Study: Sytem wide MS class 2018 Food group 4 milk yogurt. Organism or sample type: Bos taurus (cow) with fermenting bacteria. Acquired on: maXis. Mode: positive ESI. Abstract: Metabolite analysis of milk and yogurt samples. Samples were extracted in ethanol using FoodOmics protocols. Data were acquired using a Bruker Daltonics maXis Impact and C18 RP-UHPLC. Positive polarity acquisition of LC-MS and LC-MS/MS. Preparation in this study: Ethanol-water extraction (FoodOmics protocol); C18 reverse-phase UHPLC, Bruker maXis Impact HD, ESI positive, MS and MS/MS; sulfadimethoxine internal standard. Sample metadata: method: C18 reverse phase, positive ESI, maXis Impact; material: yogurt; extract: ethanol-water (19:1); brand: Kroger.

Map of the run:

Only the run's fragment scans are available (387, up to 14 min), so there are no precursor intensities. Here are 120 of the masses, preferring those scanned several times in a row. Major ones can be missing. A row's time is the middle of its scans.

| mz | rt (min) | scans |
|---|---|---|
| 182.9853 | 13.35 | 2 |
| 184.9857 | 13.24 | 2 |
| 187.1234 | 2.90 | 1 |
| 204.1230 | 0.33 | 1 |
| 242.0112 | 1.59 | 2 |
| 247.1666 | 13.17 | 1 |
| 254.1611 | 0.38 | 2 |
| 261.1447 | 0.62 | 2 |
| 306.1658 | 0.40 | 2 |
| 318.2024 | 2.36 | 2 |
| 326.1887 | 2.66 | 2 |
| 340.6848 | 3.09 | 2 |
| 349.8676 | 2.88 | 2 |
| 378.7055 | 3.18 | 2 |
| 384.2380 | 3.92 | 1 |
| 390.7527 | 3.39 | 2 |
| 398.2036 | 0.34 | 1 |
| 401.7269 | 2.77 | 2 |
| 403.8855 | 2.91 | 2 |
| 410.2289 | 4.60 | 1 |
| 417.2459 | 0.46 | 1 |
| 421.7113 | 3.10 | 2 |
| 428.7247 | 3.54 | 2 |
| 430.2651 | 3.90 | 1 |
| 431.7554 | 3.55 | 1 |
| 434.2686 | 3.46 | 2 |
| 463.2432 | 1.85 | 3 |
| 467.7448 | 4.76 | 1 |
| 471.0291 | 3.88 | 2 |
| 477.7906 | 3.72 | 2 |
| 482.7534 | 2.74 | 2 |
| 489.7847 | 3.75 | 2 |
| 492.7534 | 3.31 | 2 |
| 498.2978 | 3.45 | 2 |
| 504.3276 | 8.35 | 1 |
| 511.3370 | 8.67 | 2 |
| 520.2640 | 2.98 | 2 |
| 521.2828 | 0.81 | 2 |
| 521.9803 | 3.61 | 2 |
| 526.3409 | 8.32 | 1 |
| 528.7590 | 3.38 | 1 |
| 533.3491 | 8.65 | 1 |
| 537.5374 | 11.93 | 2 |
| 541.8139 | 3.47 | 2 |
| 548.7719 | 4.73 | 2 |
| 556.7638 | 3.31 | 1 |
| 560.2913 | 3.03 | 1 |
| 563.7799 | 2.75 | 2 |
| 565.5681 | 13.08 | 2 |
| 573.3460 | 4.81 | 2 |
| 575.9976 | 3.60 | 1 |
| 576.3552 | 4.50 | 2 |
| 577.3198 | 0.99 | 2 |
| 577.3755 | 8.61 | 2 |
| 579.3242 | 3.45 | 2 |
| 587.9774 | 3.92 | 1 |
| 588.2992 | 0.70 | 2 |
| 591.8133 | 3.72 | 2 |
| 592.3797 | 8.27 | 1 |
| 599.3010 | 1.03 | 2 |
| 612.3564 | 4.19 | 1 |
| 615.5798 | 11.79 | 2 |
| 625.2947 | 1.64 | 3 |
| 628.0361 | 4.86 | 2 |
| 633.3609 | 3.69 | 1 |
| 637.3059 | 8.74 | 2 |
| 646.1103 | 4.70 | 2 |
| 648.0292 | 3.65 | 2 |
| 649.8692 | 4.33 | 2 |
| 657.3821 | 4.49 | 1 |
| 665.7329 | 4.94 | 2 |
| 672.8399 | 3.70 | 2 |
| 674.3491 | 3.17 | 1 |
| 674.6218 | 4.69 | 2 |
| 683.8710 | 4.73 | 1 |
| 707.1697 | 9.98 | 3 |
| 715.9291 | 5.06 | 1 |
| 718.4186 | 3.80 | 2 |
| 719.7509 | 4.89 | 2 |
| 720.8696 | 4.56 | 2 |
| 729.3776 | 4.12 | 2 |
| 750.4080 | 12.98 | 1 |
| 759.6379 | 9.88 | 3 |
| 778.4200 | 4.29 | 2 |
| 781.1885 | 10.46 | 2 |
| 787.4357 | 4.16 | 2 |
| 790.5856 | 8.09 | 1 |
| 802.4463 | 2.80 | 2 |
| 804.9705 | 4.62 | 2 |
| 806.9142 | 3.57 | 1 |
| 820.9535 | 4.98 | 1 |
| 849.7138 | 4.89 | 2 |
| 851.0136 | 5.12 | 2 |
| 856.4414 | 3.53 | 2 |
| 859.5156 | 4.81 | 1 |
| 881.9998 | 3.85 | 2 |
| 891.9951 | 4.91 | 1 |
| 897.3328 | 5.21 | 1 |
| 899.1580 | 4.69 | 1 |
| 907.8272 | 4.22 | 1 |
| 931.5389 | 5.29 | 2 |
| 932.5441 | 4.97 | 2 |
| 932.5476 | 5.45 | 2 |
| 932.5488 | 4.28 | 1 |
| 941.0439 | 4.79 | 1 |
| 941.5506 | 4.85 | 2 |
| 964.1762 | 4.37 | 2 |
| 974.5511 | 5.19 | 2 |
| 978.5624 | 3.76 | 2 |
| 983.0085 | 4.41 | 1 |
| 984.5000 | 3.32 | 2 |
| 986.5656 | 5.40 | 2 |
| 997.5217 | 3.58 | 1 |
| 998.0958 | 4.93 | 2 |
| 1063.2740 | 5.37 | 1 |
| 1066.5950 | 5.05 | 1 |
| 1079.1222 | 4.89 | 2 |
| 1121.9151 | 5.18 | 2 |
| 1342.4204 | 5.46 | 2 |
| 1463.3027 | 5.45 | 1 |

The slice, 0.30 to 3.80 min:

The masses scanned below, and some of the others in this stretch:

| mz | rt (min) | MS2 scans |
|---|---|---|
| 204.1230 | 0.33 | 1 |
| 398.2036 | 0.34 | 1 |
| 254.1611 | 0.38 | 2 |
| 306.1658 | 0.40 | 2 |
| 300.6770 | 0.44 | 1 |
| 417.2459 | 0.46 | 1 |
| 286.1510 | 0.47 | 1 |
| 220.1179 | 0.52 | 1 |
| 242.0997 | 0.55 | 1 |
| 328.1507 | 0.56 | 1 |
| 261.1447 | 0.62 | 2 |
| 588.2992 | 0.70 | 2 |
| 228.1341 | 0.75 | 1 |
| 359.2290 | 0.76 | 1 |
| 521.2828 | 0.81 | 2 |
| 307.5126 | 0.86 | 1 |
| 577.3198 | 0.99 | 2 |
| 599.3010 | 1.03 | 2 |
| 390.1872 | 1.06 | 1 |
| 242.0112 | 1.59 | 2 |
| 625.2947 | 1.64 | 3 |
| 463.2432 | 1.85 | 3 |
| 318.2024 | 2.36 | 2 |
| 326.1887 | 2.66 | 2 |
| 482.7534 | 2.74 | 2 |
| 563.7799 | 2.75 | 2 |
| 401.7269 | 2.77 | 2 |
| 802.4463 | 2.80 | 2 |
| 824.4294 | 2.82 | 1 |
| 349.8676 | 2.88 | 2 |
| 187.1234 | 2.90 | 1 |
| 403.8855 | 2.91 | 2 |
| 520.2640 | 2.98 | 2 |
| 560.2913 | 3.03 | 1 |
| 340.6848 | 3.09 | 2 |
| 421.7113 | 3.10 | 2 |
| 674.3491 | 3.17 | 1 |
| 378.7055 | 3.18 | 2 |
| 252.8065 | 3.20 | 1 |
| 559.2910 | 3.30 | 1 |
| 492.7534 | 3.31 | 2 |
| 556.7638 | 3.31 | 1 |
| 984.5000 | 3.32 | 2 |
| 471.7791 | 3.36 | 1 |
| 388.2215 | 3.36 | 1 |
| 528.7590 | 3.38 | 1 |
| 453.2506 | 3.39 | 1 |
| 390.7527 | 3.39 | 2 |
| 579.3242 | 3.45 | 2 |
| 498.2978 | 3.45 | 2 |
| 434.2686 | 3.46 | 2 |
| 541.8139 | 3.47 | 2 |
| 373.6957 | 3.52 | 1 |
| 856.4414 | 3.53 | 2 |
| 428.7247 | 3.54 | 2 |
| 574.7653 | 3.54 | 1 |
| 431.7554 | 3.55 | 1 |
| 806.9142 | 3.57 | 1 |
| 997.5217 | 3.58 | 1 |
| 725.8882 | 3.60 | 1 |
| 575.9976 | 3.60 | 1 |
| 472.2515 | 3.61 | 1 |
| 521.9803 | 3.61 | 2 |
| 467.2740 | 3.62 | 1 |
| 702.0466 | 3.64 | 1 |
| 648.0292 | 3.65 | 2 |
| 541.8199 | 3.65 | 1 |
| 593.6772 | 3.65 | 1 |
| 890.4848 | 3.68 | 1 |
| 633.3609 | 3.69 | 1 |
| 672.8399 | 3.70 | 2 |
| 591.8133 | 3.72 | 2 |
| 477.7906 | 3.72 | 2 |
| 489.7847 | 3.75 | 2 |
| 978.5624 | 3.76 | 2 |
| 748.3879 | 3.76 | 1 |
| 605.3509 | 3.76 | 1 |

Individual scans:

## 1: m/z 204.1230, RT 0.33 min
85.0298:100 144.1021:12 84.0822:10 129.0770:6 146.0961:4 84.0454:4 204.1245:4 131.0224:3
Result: The ion is C9H18NO4+. This scan alone may not settle the call.

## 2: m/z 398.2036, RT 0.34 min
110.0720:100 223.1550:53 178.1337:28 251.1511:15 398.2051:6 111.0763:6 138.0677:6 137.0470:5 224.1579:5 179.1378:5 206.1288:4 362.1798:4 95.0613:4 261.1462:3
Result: Tentatively CCC(C)C(NC(=O)C(N)Cc1cnc[nH]1)C(=O)NC(CCC(=O)O)C(=O)O or a related isomer (C17H27N5O6, [M+H]+). Estimated probability 0.52.
Peak assignments:
- 110.0720 C5H8N3+
- 137.0470 C5H5N4O+
- 178.1337 C10H16N3+
- 223.1550 C10H23O5+
- 251.1511 C12H19N4O2+
- 398.2051 C17H28N5O6+ precursor
Chance of each structure for C17H27N5O6 [M+H]+:
- CCC(C)C(NC(=O)C(N)Cc1cnc[nH]1)C(=O)NC(CCC(=O)O)C(=O)O 40%
- CC(C)CC(NC(=O)C(N)Cc1cnc[nH]1)C(=O)NC(CCC(=O)O)C(=O)O 8%
- not listed 52%

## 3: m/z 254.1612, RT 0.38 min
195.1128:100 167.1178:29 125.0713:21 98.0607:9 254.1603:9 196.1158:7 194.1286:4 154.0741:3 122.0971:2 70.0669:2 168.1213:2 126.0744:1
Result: Tentatively Verpacamide A, NC(N)=NCCCC1NC(=O)C2CCCN2C1=O or a related isomer (C11H19N5O2, [M+H]+). Estimated probability 0.68. Likely class: Carboxylic acids and derivatives.
Peak assignments:
- 98.0607 C5H8NO+
- 125.0713 C6H9N2O+
- 167.1178 C9H15N2O+ (loss of C2H5N3O)
- 194.1286 C10H16N3O+ (loss of CH4N2O)
- 195.1128 C10H15N2O2+ (loss of CH5N3)
- 254.1603 C11H20N5O2+ precursor

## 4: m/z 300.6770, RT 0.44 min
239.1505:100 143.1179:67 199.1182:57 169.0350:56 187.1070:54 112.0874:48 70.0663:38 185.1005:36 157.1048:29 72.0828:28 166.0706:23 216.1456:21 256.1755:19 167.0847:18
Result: No annotation.

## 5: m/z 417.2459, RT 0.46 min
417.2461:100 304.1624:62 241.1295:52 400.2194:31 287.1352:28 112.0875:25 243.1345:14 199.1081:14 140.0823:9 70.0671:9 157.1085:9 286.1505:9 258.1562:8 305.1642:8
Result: Tentatively Arg-Glu-Ile, CCC(C)C(NC(=O)C(CCC(=O)O)NC(=O)C(N)CCCN=C(N)N)C(=O)O or a related isomer (C17H32N6O6, [M+H]+). Estimated probability 0.51.
Peak assignments:
- 112.0875 C5H10N3+
- 140.0823 C6H10N3O+
- 157.1085 C6H13N4O+
- 199.1081 C9H15N2O3+
- 241.1295 C10H17N4O3+
- 258.1562 C10H20N5O3+
- 287.1352 C11H19N4O5+
- 304.1624 C11H22N5O5+
- 400.2194 C17H30N5O6+ (loss of NH3)
- 417.2461 C17H33N6O6+ precursor
Chance of each structure for C17H32N6O6 [M+H]+:
- Arg-Glu-Ile, CCC(C)C(NC(=O)C(CCC(=O)O)NC(=O)C(N)CCCN=C(N)N)C(=O)O 16%
- Arg-Glu-Leu, CC(C)CC(NC(=O)C(CCC(=O)O)NC(=O)C(N)CCCN=C(N)N)C(=O)O 10%
- not listed 74%

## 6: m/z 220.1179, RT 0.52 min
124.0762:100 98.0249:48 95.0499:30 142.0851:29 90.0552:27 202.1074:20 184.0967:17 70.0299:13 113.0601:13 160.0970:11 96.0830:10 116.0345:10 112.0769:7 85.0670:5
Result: Best structure, with high confidence: pantothenic acid, CC(C)(CO)C(O)C(=O)NCCC(=O)O (C9H17NO5, [M+H]+). Estimated probability 0.95. Likely class: Organooxygen compounds.
Peak assignments:
- 70.0299 C3H4NO+
- 90.0552 C3H8NO2+
- 95.0499 C6H7O+
- 98.0249 C4H4NO2+
- 112.0769 C6H10NO+
- 113.0601 C6H9O2+
- 116.0345 C4H6NO3+ from *C(=O)NCCC(=O)O
- 124.0762 C7H10NO+
- 160.0970 C7H14NO3+ from *CNC(=O)C(O)C(C)(C)CO
- 184.0967 C9H14NO3+ (loss of 2 H2O)
- 202.1074 C9H16NO4+ (loss of H2O)
Chance of each structure for C9H17NO5 [M+H]+:
- pantothenic acid, CC(C)(CO)C(O)C(=O)NCCC(=O)O 95%
- not listed 5%

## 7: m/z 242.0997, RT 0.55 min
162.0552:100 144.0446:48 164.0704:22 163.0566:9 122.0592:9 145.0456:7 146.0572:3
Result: Appears at about the same time as scan 6, and the two masses fit one molecule, C9H17NO5, as [M+H]+ there and [M+Na]+ here. The ion is then C9H17NNaO5+.

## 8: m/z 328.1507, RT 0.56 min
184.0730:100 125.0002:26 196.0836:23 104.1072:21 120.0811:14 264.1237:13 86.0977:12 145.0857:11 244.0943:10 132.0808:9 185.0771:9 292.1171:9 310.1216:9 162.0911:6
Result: Ranked ion formulas (unconfirmed): C14H22N3O6+, score 0.20. Low-mass fragments fit 132.0808 C9H10N+, 120.0811 C8H10N+, 104.1072 C5H14NO+.

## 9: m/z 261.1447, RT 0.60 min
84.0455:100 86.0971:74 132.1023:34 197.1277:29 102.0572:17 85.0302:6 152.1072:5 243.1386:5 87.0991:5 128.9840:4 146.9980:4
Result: Best ion formula, uncertain: C11H21N2O5+. Another ion of the same compound would help confirm this. Estimated probability 0.66.
Peak assignments:
- 84.0455 C4H6NO+
- 86.0971 C5H12N+
- 132.1023 C6H14NO2+
- 152.1072 C9H14NO+

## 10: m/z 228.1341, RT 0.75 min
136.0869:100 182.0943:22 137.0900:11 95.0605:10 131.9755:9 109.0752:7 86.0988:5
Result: Ranked ion formulas (unconfirmed): C10H18N3O3+, score 0.61. If right, neutral C10H17N3O3, [M+H]+. Under C10H18N3O3+: peaks explained: 136.0869 C7H10N3+, 95.0605 C5H7N2+.

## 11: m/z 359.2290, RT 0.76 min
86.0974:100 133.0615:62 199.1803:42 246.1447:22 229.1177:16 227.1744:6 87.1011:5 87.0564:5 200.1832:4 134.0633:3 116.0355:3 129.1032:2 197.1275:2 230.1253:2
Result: Tentatively Ile-Leu-Asn, CCC(C)C(N)C(=O)NC(CC(C)C)C(=O)NC(CC(N)=O)C(=O)O or a related isomer (C16H30N4O5, [M+H]+). Estimated probability 0.51.
Peak assignments:
- 86.0974 C5H12N+
- 87.0564 C3H7N2O+
- 133.0615 C4H9N2O3+
- 199.1803 C11H23N2O+
- 246.1447 C10H20N3O4+
Chance of each structure for C16H30N4O5 [M+H]+:
- Ile-Leu-Asn, CCC(C)C(N)C(=O)NC(CC(C)C)C(=O)NC(CC(N)=O)C(=O)O 11%
- Leu-Leu-Asn, CC(C)CC(N)C(=O)NC(CC(C)C)C(=O)NC(CC(N)=O)C(=O)O 6%
- Leu-Ile-Asn, CCC(C)C(NC(=O)C(N)CC(C)C)C(=O)NC(CC(N)=O)C(=O)O 5%
- Ile-Ile-Asn, CCC(C)C(N)C(=O)NC(C(=O)NC(CC(N)=O)C(=O)O)C(C)CC 5%
- not listed 73%

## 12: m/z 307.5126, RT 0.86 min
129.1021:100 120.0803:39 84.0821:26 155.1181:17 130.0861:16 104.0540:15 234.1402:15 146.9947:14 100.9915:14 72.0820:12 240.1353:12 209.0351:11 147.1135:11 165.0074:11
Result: No annotation.

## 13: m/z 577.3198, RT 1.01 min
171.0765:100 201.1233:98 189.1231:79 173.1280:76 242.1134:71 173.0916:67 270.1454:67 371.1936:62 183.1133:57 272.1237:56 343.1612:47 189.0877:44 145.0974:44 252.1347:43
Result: Likely CC(NC(=O)C(NC(=O)C(CO)NC(=O)C(NC(=O)C(N)C(C)C)C(C)O)C(C)O)C(=O)NC(C(=O)O)C(C)C or a close isomer (C24H44N6O10, [M+H]+). Estimated probability 0.71. Likely class: Carboxylic acids and derivatives.
Peak assignments:
- 145.0974 C6H13N2O2+
- 171.0765 C7H11N2O3+
- 183.1133 C9H15N2O2+
- 189.0877 C7H13N2O4+
- 201.1233 C9H17N2O3+
- 252.1347 C12H18N3O3+
- 270.1454 C12H20N3O4+

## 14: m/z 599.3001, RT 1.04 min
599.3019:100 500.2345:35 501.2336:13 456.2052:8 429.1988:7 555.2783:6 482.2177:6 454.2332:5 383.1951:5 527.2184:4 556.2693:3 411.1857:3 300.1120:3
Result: Appears at about the same time as scan 13, and together they fit one molecule, C24H44N6O10, as [M+H]+ there and [M+Na]+ here. The ion is then C24H44N6NaO10+.
Chance of each structure for C24H44N6O10 [M+Na]+:
- CC(NC(=O)C(NC(=O)C(CO)NC(=O)C(NC(=O)C(N)C(C)C)C(C)O)C(C)O)C(=O)NC(C(=O)O)C(C)C 13%
- not listed 87%

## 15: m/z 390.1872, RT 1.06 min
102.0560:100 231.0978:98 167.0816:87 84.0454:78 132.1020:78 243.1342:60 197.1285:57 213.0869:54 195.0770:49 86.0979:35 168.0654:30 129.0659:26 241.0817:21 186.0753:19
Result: Tentatively Glu-Glu-Ile, CCC(C)C(NC(=O)C(CCC(=O)O)NC(=O)C(N)CCC(=O)O)C(=O)O or a related isomer (C16H27N3O8, [M+H]+). Estimated probability 0.52.
Peak assignments:
- 84.0454 C4H6NO+
- 102.0560 C4H8NO2+
- 129.0659 C5H9N2O2+
- 132.1020 C6H14NO2+
- 167.0816 C8H11N2O2+
- 168.0654 C8H10NO3+
- 195.0770 C9H11N2O3+
- 197.1285 C10H17N2O2+
- 213.0869 C9H13N2O4+
- 231.0978 C9H15N2O5+
- 241.0817 C10H13N2O5+
- 243.1342 C11H19N2O4+

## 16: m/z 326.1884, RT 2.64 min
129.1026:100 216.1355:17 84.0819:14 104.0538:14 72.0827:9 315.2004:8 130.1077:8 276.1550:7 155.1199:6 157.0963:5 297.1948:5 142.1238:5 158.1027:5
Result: Low-mass fragments fit 142.1238 C8H16NO+, 129.1026 C6H13N2O+.

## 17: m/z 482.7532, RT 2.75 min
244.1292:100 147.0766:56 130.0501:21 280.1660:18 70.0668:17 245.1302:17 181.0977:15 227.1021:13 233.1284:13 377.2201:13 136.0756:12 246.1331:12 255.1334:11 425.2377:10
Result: Low-mass fragments fit 147.0766 C5H11N2O3+, 130.0501 C5H8NO3+.

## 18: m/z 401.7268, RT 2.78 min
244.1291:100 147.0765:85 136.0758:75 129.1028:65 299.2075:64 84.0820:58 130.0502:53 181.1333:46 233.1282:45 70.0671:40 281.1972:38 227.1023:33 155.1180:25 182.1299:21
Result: Low-mass fragments fit 147.0765 C5H11N2O3+, 130.0502 C5H8NO3+, 129.1028 C6H13N2O+.

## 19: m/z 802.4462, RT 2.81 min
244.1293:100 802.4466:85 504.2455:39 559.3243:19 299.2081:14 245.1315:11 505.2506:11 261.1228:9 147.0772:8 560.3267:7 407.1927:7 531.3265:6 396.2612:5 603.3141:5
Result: Tentatively CC(NC(=O)C(N)CCCCN)C(=O)NC(C(=O)N1CCCC1C(=O)NC(Cc1ccc(O)cc1)C(=O)N1CCCC1C(=O)NC(CCC(N)=O)C(=O)O)C(C)C or a related isomer (C38H59N9O10, [M+H]+). Estimated probability 0.52.
Peak assignments:
- 147.0772 C5H11N2O3+
- 244.1293 C10H18N3O4+
- 299.2081 C14H27N4O3+
- 531.3265 C22H43N8O7+
- 802.4466 C38H60N9O10+ precursor

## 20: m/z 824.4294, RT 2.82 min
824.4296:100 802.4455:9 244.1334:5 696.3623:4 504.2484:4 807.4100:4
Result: Comes out with scan 19, and the two masses fit one molecule, C38H59N9O10, as [M+H]+ there and [M+Na]+ here. That would make the ion C38H59N9NaO10+.
Peak assignments:
- 244.1334 C15H18NO2+
- 824.4296 C38H59N9NaO10+ precursor

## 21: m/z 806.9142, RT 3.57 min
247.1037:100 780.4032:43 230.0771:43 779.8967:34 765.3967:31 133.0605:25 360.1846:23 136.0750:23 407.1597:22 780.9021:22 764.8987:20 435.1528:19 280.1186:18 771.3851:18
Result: No annotation.

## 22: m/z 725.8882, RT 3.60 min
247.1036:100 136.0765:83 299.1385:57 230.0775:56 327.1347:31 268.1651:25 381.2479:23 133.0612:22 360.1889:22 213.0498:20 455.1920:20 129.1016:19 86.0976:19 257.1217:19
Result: Low-mass fragments fit 136.0765 C8H10NO+.

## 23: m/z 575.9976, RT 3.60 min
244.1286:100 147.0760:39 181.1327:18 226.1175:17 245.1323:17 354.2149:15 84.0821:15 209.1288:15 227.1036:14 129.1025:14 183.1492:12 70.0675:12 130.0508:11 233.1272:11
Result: Low-mass fragments fit 130.0508 C5H8NO3+.

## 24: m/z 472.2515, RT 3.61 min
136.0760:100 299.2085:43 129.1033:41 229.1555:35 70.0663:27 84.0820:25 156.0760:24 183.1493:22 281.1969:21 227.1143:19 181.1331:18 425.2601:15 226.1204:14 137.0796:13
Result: Low-mass fragments fit 136.0760 C8H10NO+, 129.1033 C6H13N2O+.

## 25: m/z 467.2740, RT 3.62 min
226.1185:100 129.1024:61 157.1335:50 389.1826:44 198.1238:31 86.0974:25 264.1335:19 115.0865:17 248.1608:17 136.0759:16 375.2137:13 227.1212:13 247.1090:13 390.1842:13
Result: Low-mass fragments fit 115.0865 C5H11N2O+, 86.0974 C5H12N+.

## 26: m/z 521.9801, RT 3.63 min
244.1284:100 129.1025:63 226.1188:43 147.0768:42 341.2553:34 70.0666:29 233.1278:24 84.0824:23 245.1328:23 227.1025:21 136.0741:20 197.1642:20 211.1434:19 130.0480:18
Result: Low-mass fragments fit 147.0768 C5H11N2O3+.

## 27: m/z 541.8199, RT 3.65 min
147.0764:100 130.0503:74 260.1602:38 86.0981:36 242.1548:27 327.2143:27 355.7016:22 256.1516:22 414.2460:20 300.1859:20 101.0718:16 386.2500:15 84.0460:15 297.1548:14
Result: Low-mass fragments fit 147.0764 C5H11N2O3+, 130.0503 C5H8NO3+, 101.0718 C4H9N2O+.

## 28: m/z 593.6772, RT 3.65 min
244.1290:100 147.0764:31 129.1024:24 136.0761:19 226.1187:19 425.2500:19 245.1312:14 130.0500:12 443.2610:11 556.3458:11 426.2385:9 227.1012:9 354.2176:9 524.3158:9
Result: Low-mass fragments fit 147.0764 C5H11N2O3+, 136.0761 C8H10NO+, 130.0500 C5H8NO3+.

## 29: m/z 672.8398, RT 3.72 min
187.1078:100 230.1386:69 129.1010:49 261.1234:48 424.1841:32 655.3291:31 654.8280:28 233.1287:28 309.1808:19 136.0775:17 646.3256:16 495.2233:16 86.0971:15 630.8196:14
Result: Low-mass fragments fit 86.0971 C5H12N+.

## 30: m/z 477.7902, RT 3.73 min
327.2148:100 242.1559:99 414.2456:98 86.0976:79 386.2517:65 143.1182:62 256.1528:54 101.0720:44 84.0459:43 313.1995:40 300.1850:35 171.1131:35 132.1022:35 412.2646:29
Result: Low-mass fragments fit 132.1022 C6H14NO2+, 101.0720 C4H9N2O+.

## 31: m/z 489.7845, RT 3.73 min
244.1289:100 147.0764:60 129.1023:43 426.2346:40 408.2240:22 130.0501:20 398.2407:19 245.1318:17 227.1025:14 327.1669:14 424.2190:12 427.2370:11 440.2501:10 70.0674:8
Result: Low-mass fragments fit 147.0764 C5H11N2O3+, 130.0501 C5H8NO3+.

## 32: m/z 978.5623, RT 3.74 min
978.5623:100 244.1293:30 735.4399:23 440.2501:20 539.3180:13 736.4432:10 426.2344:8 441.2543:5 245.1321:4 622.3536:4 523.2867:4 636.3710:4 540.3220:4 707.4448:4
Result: Best ion formula, uncertain: C45H76N11O13+. Estimated probability 0.55.
Peak assignments:
- 244.1293 C10H18N3O4+
- 978.5623 C45H76N11O13+ precursor

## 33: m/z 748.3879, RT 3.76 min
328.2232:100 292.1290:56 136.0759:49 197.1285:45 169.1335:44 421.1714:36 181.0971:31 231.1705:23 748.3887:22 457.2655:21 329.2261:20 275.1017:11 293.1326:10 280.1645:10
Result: Tentatively CC(C)CC(NC(=O)C(NC(=O)C1CCCN1C(=O)C(CCC(=O)O)NC(=O)C(CCC(N)=O)NC(=O)C(N)Cc1ccc(O)cc1)C(C)C)C(=O)O or a related isomer (C35H53N7O11, [M+H]+). Estimated probability 0.52. Likely class: Carboxylic acids and derivatives.
Peak assignments:
- 136.0759 C8H10NO+
- 169.1335 C9H17N2O+
- 181.0971 C9H13N2O2+
- 197.1285 C10H17N2O2+
- 231.1705 C11H23N2O3+
- 328.2232 C16H30N3O4+
- 748.3887 C35H54N7O11+ precursor
Chance of each structure for C35H53N7O11 [M+H]+:
- CC(C)CC(NC(=O)C(NC(=O)C1CCCN1C(=O)C(CCC(=O)O)NC(=O)C(CCC(N)=O)NC(=O)C(N)Cc1ccc(O)cc1)C(C)C)C(=O)O 37%
- not listed 63%

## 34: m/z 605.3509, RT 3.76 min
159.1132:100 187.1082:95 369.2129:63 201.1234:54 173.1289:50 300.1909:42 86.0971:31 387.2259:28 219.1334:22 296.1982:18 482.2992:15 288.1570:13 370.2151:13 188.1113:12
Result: Tentatively CC(C)CC(NC(=O)C(CO)NC(=O)C(CC(C)C)NC(=O)C(NC(=O)C(N)CO)C(C)C)C(=O)NC(CO)C(=O)O or a related isomer (C26H48N6O10, [M+H]+). Estimated probability 0.51.
Peak assignments:
- 86.0971 C5H12N+
- 159.1132 C7H15N2O2+
- 173.1289 C8H17N2O2+
- 187.1082 C8H15N2O3+
- 201.1234 C9H17N2O3+
- 288.1570 C12H22N3O5+
- 296.1982 C15H26N3O3+
- 300.1909 C12H24N6O3+•
- 387.2259 C17H31N4O6+
Chance of each structure for C26H48N6O10 [M+H]+:
- CC(C)CC(NC(=O)C(CO)NC(=O)C(CC(C)C)NC(=O)C(NC(=O)C(N)CO)C(C)C)C(=O)NC(CO)C(=O)O 18%
- not listed 82%

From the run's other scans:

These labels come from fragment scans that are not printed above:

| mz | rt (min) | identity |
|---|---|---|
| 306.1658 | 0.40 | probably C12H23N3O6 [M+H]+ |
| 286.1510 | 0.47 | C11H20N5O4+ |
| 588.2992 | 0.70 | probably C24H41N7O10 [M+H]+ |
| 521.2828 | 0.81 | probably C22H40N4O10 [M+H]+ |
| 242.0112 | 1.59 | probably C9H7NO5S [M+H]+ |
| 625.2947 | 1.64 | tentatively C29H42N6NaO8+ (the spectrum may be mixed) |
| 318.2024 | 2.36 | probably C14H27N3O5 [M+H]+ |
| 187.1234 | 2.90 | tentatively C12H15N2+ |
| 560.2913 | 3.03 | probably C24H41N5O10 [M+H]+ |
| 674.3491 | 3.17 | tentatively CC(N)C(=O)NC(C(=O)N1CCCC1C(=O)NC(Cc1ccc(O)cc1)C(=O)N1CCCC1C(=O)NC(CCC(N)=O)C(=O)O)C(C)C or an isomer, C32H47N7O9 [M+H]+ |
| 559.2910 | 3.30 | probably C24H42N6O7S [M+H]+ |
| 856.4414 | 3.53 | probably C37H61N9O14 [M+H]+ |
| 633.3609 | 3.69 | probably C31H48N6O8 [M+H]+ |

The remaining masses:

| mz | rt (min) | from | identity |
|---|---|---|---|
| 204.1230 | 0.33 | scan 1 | probably C9H18NO4+ |
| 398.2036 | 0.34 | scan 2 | tentatively CCC(C)C(NC(=O)C(N)Cc1cnc[nH]1)C(=O)NC(CCC(=O)O)C(=O)O or an isomer, C17H27N5O6 [M+H]+ |
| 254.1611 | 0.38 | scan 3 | tentatively Verpacamide A or an isomer, C11H19N5O2 [M+H]+ |
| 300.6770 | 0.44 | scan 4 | unlabelled |
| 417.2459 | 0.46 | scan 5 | tentatively Arg-Glu-Ile or an isomer, C17H32N6O6 [M+H]+ |
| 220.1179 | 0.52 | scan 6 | pantothenic acid, C9H17NO5 [M+H]+ |
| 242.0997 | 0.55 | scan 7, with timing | probably [M+Na]+ of the molecule that gives 220.1179 (pantothenic acid) |
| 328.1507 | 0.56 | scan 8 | unlabelled |
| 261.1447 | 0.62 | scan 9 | tentatively C11H21N2O5+ |
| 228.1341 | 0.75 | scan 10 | unlabelled |
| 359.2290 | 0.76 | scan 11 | tentatively Ile-Leu-Asn or an isomer, C16H30N4O5 [M+H]+ |
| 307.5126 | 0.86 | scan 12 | unlabelled |
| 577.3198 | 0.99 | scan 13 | likely CC(NC(=O)C(NC(=O)C(CO)NC(=O)C(NC(=O)C(N)C(C)C)C(C)O)C(C)O)C(=O)NC(C(=O)O)C(C)C or an isomer, C24H44N6O10 [M+H]+ |
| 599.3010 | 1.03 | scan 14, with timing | probably [M+Na]+ of the molecule that gives 577.3198 (C24H44N6O10) |
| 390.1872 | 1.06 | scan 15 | tentatively Glu-Glu-Ile or an isomer, C16H27N3O8 [M+H]+ |
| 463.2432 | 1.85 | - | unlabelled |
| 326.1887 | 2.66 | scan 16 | unlabelled |
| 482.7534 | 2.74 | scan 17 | unlabelled |
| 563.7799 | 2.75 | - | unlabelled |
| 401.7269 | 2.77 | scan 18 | unlabelled |
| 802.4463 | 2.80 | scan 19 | tentatively CC(NC(=O)C(N)CCCCN)C(=O)NC(C(=O)N1CCCC1C(=O)NC(Cc1ccc(O)cc1)C(=O)N1CCCC1C(=O)NC(CCC(N)=O)C(=O)O)C(C)C or an isomer, C38H59N9O10 [M+H]+ |
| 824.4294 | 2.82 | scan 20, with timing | probably [M+Na]+ of the molecule that gives 802.4463 (C38H59N9O10) |
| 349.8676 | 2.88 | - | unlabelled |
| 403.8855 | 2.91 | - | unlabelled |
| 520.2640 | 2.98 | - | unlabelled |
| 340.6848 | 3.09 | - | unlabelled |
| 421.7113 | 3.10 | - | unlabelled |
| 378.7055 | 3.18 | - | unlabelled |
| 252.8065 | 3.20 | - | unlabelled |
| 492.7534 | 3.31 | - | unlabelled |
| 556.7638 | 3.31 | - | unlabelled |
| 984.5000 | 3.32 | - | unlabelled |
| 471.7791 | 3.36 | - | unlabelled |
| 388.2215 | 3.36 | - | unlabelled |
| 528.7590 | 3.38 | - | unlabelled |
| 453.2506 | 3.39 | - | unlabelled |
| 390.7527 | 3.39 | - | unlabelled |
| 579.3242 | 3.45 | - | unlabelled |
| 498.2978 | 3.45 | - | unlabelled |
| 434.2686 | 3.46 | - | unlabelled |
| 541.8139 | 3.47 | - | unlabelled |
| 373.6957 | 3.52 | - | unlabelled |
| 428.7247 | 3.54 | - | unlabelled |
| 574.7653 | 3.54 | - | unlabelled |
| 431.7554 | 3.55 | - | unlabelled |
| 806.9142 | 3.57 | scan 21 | unlabelled |
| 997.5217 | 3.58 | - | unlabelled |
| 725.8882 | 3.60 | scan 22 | unlabelled |
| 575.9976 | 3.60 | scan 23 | unlabelled |
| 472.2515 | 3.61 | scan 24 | unlabelled |
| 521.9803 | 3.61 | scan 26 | unlabelled |
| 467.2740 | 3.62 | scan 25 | unlabelled |
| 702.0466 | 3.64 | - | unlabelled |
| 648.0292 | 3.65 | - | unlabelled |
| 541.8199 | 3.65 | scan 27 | unlabelled |
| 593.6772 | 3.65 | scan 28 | unlabelled |
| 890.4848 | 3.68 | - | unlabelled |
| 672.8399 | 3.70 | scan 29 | unlabelled |
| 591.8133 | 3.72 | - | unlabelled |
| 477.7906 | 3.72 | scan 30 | unlabelled |
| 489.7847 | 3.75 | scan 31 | unlabelled |
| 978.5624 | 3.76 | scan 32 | tentatively C45H76N11O13+ |
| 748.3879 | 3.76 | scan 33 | tentatively CC(C)CC(NC(=O)C(NC(=O)C1CCCN1C(=O)C(CCC(=O)O)NC(=O)C(CCC(N)=O)NC(=O)C(N)Cc1ccc(O)cc1)C(C)C)C(=O)O or an isomer, C35H53N7O11 [M+H]+ |
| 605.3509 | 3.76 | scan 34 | tentatively CC(C)CC(NC(=O)C(CO)NC(=O)C(CC(C)C)NC(=O)C(NC(=O)C(N)CO)C(C)C)C(=O)NC(CO)C(=O)O or an isomer, C26H48N6O10 [M+H]+ |

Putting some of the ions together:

- At 0.52 min, 2 masses probably come from one molecule, pantothenic acid (C9H17NO5): 220.1179 [M+H]+ and 242.0997 [M+Na]+.
- At 0.99 min, 2 masses probably come from one molecule, likely CC(NC(=O)C(NC(=O)C(CO)NC(=O)C(NC(=O)C(N)C(C)C)C(C)O)C(C)O)C(=O)NC(C(=O)O)C(C)C or an isomer (C24H44N6O10): 577.3198 [M+H]+ and 599.3010 [M+Na]+.
- At 2.80 min, 2 masses probably come from one molecule, tentatively CC(NC(=O)C(N)CCCCN)C(=O)NC(C(=O)N1CCCC1C(=O)NC(Cc1ccc(O)cc1)C(=O)N1CCCC1C(=O)NC(CCC(N)=O)C(=O)O)C(C)C or an isomer (C38H59N9O10): 802.4463 [M+H]+ and 824.4294 [M+Na]+.